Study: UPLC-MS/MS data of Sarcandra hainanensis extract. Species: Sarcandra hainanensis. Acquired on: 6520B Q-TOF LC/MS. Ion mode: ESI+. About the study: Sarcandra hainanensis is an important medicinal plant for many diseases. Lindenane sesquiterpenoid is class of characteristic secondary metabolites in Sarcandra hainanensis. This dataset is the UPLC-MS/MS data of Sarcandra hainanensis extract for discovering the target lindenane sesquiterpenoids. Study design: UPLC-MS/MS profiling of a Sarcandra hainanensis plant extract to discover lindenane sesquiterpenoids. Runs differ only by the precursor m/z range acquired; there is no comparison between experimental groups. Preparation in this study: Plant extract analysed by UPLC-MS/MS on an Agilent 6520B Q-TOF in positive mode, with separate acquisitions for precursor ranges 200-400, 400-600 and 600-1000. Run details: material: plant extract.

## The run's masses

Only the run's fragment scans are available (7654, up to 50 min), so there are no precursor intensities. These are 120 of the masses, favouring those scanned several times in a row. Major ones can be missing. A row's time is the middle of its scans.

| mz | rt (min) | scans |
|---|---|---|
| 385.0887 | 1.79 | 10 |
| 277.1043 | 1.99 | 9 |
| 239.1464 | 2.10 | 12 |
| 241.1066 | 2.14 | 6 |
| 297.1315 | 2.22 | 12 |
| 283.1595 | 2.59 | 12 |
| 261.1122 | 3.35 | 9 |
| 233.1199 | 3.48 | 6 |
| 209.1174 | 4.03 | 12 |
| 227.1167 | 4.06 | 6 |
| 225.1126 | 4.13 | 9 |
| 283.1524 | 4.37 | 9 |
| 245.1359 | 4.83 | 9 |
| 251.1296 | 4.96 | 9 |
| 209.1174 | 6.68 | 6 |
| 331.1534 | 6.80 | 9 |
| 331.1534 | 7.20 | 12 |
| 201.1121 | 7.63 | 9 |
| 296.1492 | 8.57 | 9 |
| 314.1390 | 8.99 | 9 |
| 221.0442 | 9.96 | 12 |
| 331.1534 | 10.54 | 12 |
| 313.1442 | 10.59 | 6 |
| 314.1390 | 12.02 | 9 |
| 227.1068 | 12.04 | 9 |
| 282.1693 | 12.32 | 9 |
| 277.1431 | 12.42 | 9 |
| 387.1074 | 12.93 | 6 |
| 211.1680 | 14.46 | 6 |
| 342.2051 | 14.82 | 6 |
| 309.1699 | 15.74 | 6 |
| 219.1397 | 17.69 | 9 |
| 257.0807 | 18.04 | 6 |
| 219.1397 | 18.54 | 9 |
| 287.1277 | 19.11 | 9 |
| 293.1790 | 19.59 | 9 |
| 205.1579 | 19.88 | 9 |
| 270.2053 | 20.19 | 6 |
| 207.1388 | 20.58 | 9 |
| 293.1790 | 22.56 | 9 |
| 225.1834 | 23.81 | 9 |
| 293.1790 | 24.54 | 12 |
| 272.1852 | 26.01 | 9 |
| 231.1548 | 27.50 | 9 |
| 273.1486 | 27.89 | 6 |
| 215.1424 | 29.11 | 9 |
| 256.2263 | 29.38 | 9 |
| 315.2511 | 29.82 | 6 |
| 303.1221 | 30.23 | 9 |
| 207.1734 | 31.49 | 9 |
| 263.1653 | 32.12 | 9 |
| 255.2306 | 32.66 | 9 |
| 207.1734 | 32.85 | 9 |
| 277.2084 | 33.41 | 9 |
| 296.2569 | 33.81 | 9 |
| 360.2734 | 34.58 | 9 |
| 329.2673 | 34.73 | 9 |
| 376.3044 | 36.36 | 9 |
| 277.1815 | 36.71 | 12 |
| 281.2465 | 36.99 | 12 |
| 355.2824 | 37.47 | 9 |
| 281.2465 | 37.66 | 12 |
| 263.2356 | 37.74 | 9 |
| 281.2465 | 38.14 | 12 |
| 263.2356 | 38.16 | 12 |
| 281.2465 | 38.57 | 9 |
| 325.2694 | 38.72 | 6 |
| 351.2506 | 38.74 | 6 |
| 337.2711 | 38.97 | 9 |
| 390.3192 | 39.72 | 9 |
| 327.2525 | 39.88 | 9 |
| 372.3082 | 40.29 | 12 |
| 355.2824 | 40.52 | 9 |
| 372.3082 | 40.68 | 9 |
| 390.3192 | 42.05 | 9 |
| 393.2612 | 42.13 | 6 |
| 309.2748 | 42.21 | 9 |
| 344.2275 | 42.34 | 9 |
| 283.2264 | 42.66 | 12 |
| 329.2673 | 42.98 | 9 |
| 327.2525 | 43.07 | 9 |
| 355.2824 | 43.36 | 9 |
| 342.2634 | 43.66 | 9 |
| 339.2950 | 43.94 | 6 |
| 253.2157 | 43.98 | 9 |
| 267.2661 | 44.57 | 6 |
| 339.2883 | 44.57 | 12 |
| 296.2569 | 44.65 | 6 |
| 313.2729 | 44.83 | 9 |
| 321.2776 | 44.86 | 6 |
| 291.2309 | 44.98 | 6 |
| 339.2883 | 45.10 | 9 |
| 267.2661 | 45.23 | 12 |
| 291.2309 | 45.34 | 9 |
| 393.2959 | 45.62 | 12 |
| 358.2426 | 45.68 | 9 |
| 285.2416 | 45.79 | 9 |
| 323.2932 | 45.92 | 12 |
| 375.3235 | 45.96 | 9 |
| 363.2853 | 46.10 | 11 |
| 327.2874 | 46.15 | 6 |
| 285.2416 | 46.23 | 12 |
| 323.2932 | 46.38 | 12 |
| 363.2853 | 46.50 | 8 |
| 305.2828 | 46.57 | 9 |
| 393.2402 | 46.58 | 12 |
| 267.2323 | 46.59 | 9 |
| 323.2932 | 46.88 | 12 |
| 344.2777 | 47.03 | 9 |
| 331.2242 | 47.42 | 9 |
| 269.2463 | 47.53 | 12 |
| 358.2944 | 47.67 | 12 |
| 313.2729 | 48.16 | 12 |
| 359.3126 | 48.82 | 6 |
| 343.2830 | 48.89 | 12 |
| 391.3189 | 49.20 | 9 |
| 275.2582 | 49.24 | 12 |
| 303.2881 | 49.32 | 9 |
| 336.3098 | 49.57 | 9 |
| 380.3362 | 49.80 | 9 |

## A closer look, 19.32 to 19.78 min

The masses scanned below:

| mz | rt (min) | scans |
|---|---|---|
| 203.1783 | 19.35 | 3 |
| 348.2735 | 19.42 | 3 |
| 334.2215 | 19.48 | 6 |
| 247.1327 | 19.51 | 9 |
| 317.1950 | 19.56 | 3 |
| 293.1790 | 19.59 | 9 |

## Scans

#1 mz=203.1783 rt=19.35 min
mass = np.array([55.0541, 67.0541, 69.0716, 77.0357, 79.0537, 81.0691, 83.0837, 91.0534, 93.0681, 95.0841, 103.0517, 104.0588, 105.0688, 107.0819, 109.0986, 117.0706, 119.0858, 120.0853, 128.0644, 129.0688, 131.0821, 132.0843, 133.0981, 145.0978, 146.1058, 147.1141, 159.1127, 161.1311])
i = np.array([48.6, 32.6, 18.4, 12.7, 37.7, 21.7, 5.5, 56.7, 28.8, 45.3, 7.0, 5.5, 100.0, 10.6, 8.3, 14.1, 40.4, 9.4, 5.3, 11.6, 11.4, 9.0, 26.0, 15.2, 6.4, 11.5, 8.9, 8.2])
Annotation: Composition C15H23+; not identified further.
Peak formulas, by exact mass:
55.0541 = C4H7+
67.0541 = C5H7+
79.0537 = C6H7+
81.0691 = C6H9+
83.0837 = C6H11+
91.0534 = C7H7+
93.0681 = C7H9+
95.0841 = C7H11+
105.0688 = C8H9+ loss of C7H14
117.0706 = C9H9+ loss of C6H14
119.0858 = C9H11+ loss of C6H12
161.1311 = C12H17+ loss of C3H6

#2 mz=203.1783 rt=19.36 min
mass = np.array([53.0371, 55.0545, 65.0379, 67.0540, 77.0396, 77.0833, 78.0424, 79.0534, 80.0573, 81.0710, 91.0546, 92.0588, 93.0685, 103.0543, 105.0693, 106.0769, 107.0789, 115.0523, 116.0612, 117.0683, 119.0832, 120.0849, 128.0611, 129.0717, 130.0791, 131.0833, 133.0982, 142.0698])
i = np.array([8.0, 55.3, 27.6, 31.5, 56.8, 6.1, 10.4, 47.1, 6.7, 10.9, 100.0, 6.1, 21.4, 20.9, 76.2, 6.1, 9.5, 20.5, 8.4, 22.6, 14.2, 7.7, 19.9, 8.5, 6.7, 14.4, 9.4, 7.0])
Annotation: Composition C15H23+; not identified further.
Peak formulas, by exact mass:
53.0371 = C4H5+
55.0545 = C4H7+
65.0379 = C5H5+
67.0540 = C5H7+
77.0396 = C6H5+
79.0534 = C6H7+
81.0710 = C6H9+
91.0546 = C7H7+
93.0685 = C7H9+
103.0543 = C8H7+
105.0693 = C8H9+ loss of C7H14
117.0683 = C9H9+ loss of C6H14

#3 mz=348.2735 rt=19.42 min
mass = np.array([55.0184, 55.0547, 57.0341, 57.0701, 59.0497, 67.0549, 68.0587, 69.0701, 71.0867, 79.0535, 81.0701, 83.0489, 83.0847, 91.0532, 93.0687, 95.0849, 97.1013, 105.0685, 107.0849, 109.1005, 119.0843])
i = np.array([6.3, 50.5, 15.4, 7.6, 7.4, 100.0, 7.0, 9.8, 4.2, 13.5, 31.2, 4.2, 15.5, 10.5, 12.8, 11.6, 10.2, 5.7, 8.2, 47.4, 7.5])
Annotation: Likely formula C18H34O5 ([M+NH4]+, ion C18H38NO5+).
Peak formulas, by exact mass:
55.0184 = C3H3O+
55.0547 = C4H7+
57.0341 = C3H5O+
57.0701 = C4H9+
59.0497 = C3H7O+
67.0549 = C5H7+
69.0701 = C5H9+
71.0867 = C5H11+
79.0535 = C6H7+
81.0701 = C6H9+
83.0489 = C5H7O+
83.0847 = C6H11+
91.0532 = C7H7+
93.0687 = C7H9+
95.0849 = C7H11+
97.1013 = C7H13+
105.0685 = C8H9+
107.0849 = C8H11+
109.1005 = C8H13+
119.0843 = C9H11+

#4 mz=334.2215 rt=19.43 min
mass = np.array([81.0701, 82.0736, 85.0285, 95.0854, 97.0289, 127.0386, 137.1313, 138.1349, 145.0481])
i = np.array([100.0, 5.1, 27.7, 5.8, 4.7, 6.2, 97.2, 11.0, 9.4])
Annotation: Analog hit: Linalyl beta-vicianoside | C=CC(C)(CCC=C(C)C)OC1OC(COC2OCC(O)C(O)C2O)C(O)C(O)C1O | [M+NH4]+ | delta -132.0423 | -C5H8O4. That gives C16H28O6 ([M+NH4]+). Treat the relationship as a lead only.
Peak formulas, by exact mass:
81.0701 = C6H9+
85.0285 = C4H5O2+
95.0854 = C7H11+
97.0289 = C5H5O2+
127.0386 = C6H7O3+
137.1313 = C10H17+
145.0481 = C6H9O4+

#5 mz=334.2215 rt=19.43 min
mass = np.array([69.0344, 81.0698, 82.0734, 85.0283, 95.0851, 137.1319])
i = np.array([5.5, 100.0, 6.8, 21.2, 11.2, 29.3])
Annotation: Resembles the [M+NH4]+ spectrum of Linalyl beta-vicianoside (C=CC(C)(CCC=C(C)C)OC1OC(COC2OCC(O)C(O)C2O)C(O)C(O)C1O, m/z 466.2647); the precursor differs by -C5H8O4. That gives C16H28O6 ([M+NH4]+). The scaffold is a hypothesis.
Peak formulas, by exact mass:
69.0344 = C4H5O+
81.0698 = C6H9+
85.0283 = C4H5O2+
95.0851 = C7H11+
137.1319 = C10H17+

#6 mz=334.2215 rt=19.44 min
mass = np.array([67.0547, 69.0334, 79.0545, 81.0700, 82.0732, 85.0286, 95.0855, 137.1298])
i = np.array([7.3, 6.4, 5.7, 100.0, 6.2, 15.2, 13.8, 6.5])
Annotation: Likely formula C16H28O6 ([M+NH4]+, ion C16H32NO6+).
Ranked candidates for C16H28O6 [M+NH4]+:
linalool glucoside, C=CC(C)(CCC=C(C)C)OC1OC(CO)C(O)C(O)C1O 9%
Geranyl beta-D-glucopyranoside, CC(C)=CCCC(C)=CCOC1OC(CO)C(O)C(O)C1O 6%
not listed 85%
Peak formulas, by exact mass:
67.0547 = C5H7+
69.0334 = C4H5O+
79.0545 = C6H7+
81.0700 = C6H9+
85.0286 = C4H5O2+
95.0855 = C7H11+

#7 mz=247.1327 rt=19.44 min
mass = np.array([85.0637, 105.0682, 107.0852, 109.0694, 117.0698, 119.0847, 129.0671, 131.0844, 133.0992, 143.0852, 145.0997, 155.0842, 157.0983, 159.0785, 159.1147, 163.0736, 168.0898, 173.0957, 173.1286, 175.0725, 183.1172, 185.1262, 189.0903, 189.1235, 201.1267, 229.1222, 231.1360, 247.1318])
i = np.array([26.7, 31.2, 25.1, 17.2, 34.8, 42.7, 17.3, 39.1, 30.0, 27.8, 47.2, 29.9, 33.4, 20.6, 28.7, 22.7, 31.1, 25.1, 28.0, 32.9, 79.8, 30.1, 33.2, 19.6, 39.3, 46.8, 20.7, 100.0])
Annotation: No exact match. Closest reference: parthenolide, C=C1C(=O)OC2C1CCC(C)=CCCC1(C)OC21 ([M+H]+ 249.1485), shifted by -2.0157 (-H2). So [M+H]+ of C15H18O3. Treat the relationship as a lead only.
Peak formulas, by exact mass:
105.0682 = C8H9+
107.0852 = C8H11+
117.0698 = C9H9+
119.0847 = C9H11+
143.0852 = C11H11+
155.0842 = C12H11+ loss of C3H8O3
159.0785 = C11H11O+ loss of C4H8O2
159.1147 = C12H15+ loss of C3H4O3
173.0957 = C12H13O+ loss of C3H6O2
183.1172 = C14H15+ loss of CH2O2 + H2O
189.0903 = C12H13O2+ loss of C3H6O
201.1267 = C14H17O+ loss of CH2O2
229.1222 = C15H17O2+ loss of H2O
247.1318 = precursor

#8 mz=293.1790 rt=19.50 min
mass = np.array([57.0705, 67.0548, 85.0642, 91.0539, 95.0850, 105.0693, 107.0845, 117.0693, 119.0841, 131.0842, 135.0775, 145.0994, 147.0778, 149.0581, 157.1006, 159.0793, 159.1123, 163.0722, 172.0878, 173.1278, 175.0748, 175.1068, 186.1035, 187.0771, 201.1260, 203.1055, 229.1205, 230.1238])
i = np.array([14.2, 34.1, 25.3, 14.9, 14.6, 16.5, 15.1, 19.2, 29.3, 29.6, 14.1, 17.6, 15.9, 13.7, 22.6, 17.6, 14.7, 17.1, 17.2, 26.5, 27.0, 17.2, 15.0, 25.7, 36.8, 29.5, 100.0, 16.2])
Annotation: By mass alone: 157.1006 C12H13+, 117.0693 C9H9+, 105.0693 C8H9+, 91.0539 C7H7+, 67.0548 C5H7+, 57.0705 C4H9+.

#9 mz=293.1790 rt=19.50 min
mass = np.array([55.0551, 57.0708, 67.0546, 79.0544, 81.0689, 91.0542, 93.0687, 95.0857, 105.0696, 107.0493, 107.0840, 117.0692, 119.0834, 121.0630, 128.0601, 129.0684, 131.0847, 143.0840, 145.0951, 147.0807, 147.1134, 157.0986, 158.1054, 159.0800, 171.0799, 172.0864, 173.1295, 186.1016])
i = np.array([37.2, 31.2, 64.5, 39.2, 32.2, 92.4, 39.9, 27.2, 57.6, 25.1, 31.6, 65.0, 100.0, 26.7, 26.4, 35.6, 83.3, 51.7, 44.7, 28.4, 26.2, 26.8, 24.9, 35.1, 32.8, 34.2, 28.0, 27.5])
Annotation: By mass alone: 105.0696 C8H9+, 95.0857 C7H11+, 91.0542 C7H7+, 79.0544 C6H7+, 67.0546 C5H7+, 57.0708 C4H9+, 55.0551 C4H7+. Commonly read as 91.0542 (benzyl or tropylium), though other structures fit.

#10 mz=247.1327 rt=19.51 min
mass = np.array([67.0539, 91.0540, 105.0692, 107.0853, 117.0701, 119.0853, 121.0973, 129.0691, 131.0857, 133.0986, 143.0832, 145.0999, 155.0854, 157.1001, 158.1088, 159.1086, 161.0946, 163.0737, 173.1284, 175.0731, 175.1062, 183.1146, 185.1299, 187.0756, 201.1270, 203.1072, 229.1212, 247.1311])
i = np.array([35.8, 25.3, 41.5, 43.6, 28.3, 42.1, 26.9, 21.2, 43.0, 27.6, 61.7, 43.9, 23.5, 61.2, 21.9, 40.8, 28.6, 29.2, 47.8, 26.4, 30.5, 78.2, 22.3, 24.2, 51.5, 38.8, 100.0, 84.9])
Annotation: Composition C15H19O3+; not identified further.
Peak formulas, by exact mass:
67.0539 = C5H7+
91.0540 = C7H7+
105.0692 = C8H9+
107.0853 = C8H11+
117.0701 = C9H9+
119.0853 = C9H11+
155.0854 = C12H11+ loss of C3H8O3
157.1001 = C12H13+ loss of C3H6O3
161.0946 = C11H13O+ loss of C4H6O2
163.0737 = C10H11O2+ loss of C5H8O
175.0731 = C11H11O2+ loss of C4H8O
183.1146 = C14H15+ loss of CH2O2 + H2O
185.1299 = C14H17+ loss of CH2O3
187.0756 = C12H11O2+ loss of C3H8O
201.1270 = C14H17O+ loss of CH2O2
203.1072 = C13H15O2+ loss of C2H4O
229.1212 = C15H17O2+ loss of H2O
247.1311 = precursor

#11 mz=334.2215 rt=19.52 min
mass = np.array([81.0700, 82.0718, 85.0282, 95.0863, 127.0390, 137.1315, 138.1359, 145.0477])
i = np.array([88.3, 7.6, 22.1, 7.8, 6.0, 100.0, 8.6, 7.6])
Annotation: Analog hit: Linalyl beta-vicianoside | C=CC(C)(CCC=C(C)C)OC1OC(COC2OCC(O)C(O)C2O)C(O)C(O)C1O | [M+NH4]+ | delta -132.0423 | -C5H8O4. Ion C16H32NO6+, neutral C16H28O6. The scaffold is a hypothesis.
Peak formulas, by exact mass:
81.0700 = C6H9+
85.0282 = C4H5O2+
95.0863 = C7H11+
127.0390 = C6H7O3+
137.1315 = C10H17+
145.0477 = C6H9O4+

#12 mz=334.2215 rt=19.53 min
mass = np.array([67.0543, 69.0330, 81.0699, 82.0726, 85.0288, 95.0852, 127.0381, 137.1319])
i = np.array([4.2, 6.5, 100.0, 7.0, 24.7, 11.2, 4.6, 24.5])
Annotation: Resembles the [M+NH4]+ spectrum of Linalyl beta-vicianoside (C=CC(C)(CCC=C(C)C)OC1OC(COC2OCC(O)C(O)C2O)C(O)C(O)C1O, m/z 466.2647); the precursor differs by -C5H8O4. That gives C16H28O6 ([M+NH4]+). The scaffold is a hypothesis.
Peak formulas, by exact mass:
67.0543 = C5H7+
69.0330 = C4H5O+
81.0699 = C6H9+
85.0288 = C4H5O2+
95.0852 = C7H11+
127.0381 = C6H7O3+
137.1319 = C10H17+

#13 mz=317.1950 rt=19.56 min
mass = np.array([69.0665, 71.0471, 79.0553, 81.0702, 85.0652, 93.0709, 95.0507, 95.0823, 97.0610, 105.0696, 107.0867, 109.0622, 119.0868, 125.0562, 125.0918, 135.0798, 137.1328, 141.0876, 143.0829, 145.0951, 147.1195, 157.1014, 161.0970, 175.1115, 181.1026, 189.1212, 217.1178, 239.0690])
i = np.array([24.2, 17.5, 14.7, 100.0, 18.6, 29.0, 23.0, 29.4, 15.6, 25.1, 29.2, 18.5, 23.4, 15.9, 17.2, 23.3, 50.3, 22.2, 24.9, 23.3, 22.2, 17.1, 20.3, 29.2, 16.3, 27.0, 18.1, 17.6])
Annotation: Composition C16H29O6+; not identified further. This ion alone may not settle the call. Much of the strong signal is not assigned to this ion.

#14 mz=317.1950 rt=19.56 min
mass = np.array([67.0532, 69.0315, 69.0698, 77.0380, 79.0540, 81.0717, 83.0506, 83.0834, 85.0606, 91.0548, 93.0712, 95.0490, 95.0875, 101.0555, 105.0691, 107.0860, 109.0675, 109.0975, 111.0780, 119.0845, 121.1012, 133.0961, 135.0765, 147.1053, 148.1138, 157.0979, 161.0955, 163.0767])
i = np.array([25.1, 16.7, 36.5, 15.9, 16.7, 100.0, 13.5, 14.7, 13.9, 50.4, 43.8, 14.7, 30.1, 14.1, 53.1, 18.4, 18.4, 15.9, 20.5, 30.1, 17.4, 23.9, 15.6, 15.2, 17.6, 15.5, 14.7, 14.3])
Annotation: Composition C16H29O6+; not identified further. This ion alone may not settle the call. Much of the strong signal is not assigned to this ion.

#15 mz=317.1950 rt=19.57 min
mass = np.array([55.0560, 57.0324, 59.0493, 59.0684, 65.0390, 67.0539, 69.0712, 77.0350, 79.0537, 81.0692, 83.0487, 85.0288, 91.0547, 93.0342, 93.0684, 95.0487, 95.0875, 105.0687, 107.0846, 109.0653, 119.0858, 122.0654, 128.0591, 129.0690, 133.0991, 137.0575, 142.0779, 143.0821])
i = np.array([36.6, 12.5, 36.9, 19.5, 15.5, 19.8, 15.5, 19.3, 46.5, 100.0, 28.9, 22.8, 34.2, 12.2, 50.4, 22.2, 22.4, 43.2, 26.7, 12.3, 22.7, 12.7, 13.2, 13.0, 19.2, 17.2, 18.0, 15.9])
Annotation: Ion formula probably C16H29O6+.
Peak formulas, by exact mass:
57.0324 = C3H5O+
59.0493 = C3H7O+
65.0390 = C5H5+
67.0539 = C5H7+
79.0537 = C6H7+
81.0692 = C6H9+
83.0487 = C5H7O+
85.0288 = C4H5O2+
91.0547 = C7H7+
93.0342 = C6H5O+
93.0684 = C7H9+
95.0487 = C6H7O+
105.0687 = C8H9+
107.0846 = C8H11+
109.0653 = C7H9O+
119.0858 = C9H11+
137.0575 = C8H9O2+

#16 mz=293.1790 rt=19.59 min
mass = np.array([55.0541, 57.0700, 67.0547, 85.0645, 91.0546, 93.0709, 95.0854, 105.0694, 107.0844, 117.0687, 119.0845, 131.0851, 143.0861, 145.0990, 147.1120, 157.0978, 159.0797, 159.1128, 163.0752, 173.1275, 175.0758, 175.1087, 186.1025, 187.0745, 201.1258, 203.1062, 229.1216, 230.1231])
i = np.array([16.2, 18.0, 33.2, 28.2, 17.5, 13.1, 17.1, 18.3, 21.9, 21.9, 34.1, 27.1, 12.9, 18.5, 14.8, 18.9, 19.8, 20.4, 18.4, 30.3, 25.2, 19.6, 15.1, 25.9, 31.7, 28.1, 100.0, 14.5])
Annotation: By mass alone: 105.0694 C8H9+, 95.0854 C7H11+, 93.0709 C7H9+, 91.0546 C7H7+, 67.0547 C5H7+, 57.0700 C4H9+, 55.0541 C4H7+. Commonly read as 91.0546 (benzyl or tropylium), though other structures fit.

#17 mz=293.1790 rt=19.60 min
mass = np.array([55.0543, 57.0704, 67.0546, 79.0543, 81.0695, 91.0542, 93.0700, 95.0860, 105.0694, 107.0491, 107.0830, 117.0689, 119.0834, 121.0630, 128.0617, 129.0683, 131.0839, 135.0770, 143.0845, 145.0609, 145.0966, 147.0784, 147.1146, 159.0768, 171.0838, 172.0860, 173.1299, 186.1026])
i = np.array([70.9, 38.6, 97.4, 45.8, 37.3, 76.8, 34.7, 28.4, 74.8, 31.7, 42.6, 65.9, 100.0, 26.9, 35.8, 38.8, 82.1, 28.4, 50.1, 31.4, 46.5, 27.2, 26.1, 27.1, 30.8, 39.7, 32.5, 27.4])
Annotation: By mass alone: 105.0694 C8H9+, 95.0860 C7H11+, 93.0700 C7H9+, 91.0542 C7H7+, 81.0695 C6H9+, 79.0543 C6H7+, 67.0546 C5H7+, 57.0704 C4H9+, 55.0543 C4H7+. Commonly read as 91.0542 (benzyl or tropylium), though other structures fit.

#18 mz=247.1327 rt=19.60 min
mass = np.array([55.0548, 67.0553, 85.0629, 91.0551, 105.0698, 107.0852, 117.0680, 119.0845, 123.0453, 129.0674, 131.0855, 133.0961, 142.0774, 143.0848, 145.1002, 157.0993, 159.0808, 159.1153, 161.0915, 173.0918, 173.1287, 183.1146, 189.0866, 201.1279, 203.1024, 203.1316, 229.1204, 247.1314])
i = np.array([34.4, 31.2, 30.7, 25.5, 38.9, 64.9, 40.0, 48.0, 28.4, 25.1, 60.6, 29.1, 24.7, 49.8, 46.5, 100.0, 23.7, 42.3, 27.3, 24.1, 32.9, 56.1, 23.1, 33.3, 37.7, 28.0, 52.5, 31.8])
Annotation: Composition C15H19O3+; not identified further.
Peak formulas, by exact mass:
55.0548 = C4H7+
67.0553 = C5H7+
85.0629 = C5H9O+
91.0551 = C7H7+
105.0698 = C8H9+
107.0852 = C8H11+
117.0680 = C9H9+
119.0845 = C9H11+
143.0848 = C11H11+
157.0993 = C12H13+ loss of C3H6O3
159.0808 = C11H11O+ loss of C4H8O2
159.1153 = C12H15+ loss of C3H4O3
183.1146 = C14H15+ loss of CH2O2 + H2O
201.1279 = C14H17O+ loss of CH2O2
229.1204 = C15H17O2+ loss of H2O
247.1314 = precursor

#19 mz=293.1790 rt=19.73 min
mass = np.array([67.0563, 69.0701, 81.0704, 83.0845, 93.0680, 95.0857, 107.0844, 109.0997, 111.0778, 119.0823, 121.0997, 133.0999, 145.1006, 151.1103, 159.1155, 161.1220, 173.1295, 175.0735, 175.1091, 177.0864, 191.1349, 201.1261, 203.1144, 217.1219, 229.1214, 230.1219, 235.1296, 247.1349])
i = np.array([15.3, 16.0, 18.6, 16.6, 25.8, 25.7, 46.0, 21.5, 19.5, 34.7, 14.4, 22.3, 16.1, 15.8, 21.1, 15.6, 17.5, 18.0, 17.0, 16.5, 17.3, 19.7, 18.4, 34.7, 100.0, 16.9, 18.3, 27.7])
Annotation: By mass alone: 95.0857 C7H11+, 83.0845 C6H11+, 81.0704 C6H9+, 69.0701 C5H9+.

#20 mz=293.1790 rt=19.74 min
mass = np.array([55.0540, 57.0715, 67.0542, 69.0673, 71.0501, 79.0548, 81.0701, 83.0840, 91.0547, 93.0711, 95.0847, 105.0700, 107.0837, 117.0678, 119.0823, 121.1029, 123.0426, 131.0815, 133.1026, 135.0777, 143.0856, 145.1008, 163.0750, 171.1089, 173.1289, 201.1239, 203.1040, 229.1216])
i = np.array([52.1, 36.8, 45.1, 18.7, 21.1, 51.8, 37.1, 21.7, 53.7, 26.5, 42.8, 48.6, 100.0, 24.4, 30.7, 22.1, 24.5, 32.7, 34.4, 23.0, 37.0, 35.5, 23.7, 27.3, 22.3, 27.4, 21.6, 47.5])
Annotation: By mass alone: 143.0856 C11H11+, 105.0700 C8H9+, 91.0547 C7H7+, 83.0840 C6H11+, 81.0701 C6H9+, 79.0548 C6H7+, 71.0501 C4H7O+, 67.0542 C5H7+, 55.0540 C4H7+. Commonly read as 91.0547 (benzyl or tropylium), though other structures fit.

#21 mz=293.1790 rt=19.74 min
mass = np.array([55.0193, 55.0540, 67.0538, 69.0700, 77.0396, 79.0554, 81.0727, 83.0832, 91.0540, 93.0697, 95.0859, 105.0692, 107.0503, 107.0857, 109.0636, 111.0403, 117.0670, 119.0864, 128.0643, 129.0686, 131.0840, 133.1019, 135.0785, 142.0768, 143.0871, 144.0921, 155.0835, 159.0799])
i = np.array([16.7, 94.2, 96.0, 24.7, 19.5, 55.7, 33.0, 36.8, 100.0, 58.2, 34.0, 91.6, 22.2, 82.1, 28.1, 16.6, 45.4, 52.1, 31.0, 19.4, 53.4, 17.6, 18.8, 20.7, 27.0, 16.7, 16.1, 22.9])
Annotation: By mass alone: 107.0857 C8H11+, 95.0859 C7H11+, 93.0697 C7H9+, 91.0540 C7H7+, 69.0700 C5H9+, 55.0540 C4H7+. Commonly read as 91.0540 (benzyl or tropylium), though other structures fit.

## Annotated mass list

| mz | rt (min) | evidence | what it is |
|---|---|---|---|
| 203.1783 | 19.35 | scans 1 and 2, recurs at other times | C15H23+ (perhaps background, or a peak's tail) |
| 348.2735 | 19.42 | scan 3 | probably C18H34O5 [M+NH4]+ |
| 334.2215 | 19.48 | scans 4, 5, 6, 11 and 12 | probably C16H28O6 [M+NH4]+ |
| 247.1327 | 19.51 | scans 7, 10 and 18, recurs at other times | probably C15H18O3 [M+H]+ (perhaps background, or a peak's tail) |
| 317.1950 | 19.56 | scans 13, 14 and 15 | probably C16H29O6+ (the spectrum may be mixed) |
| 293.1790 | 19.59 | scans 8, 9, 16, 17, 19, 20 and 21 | not assigned |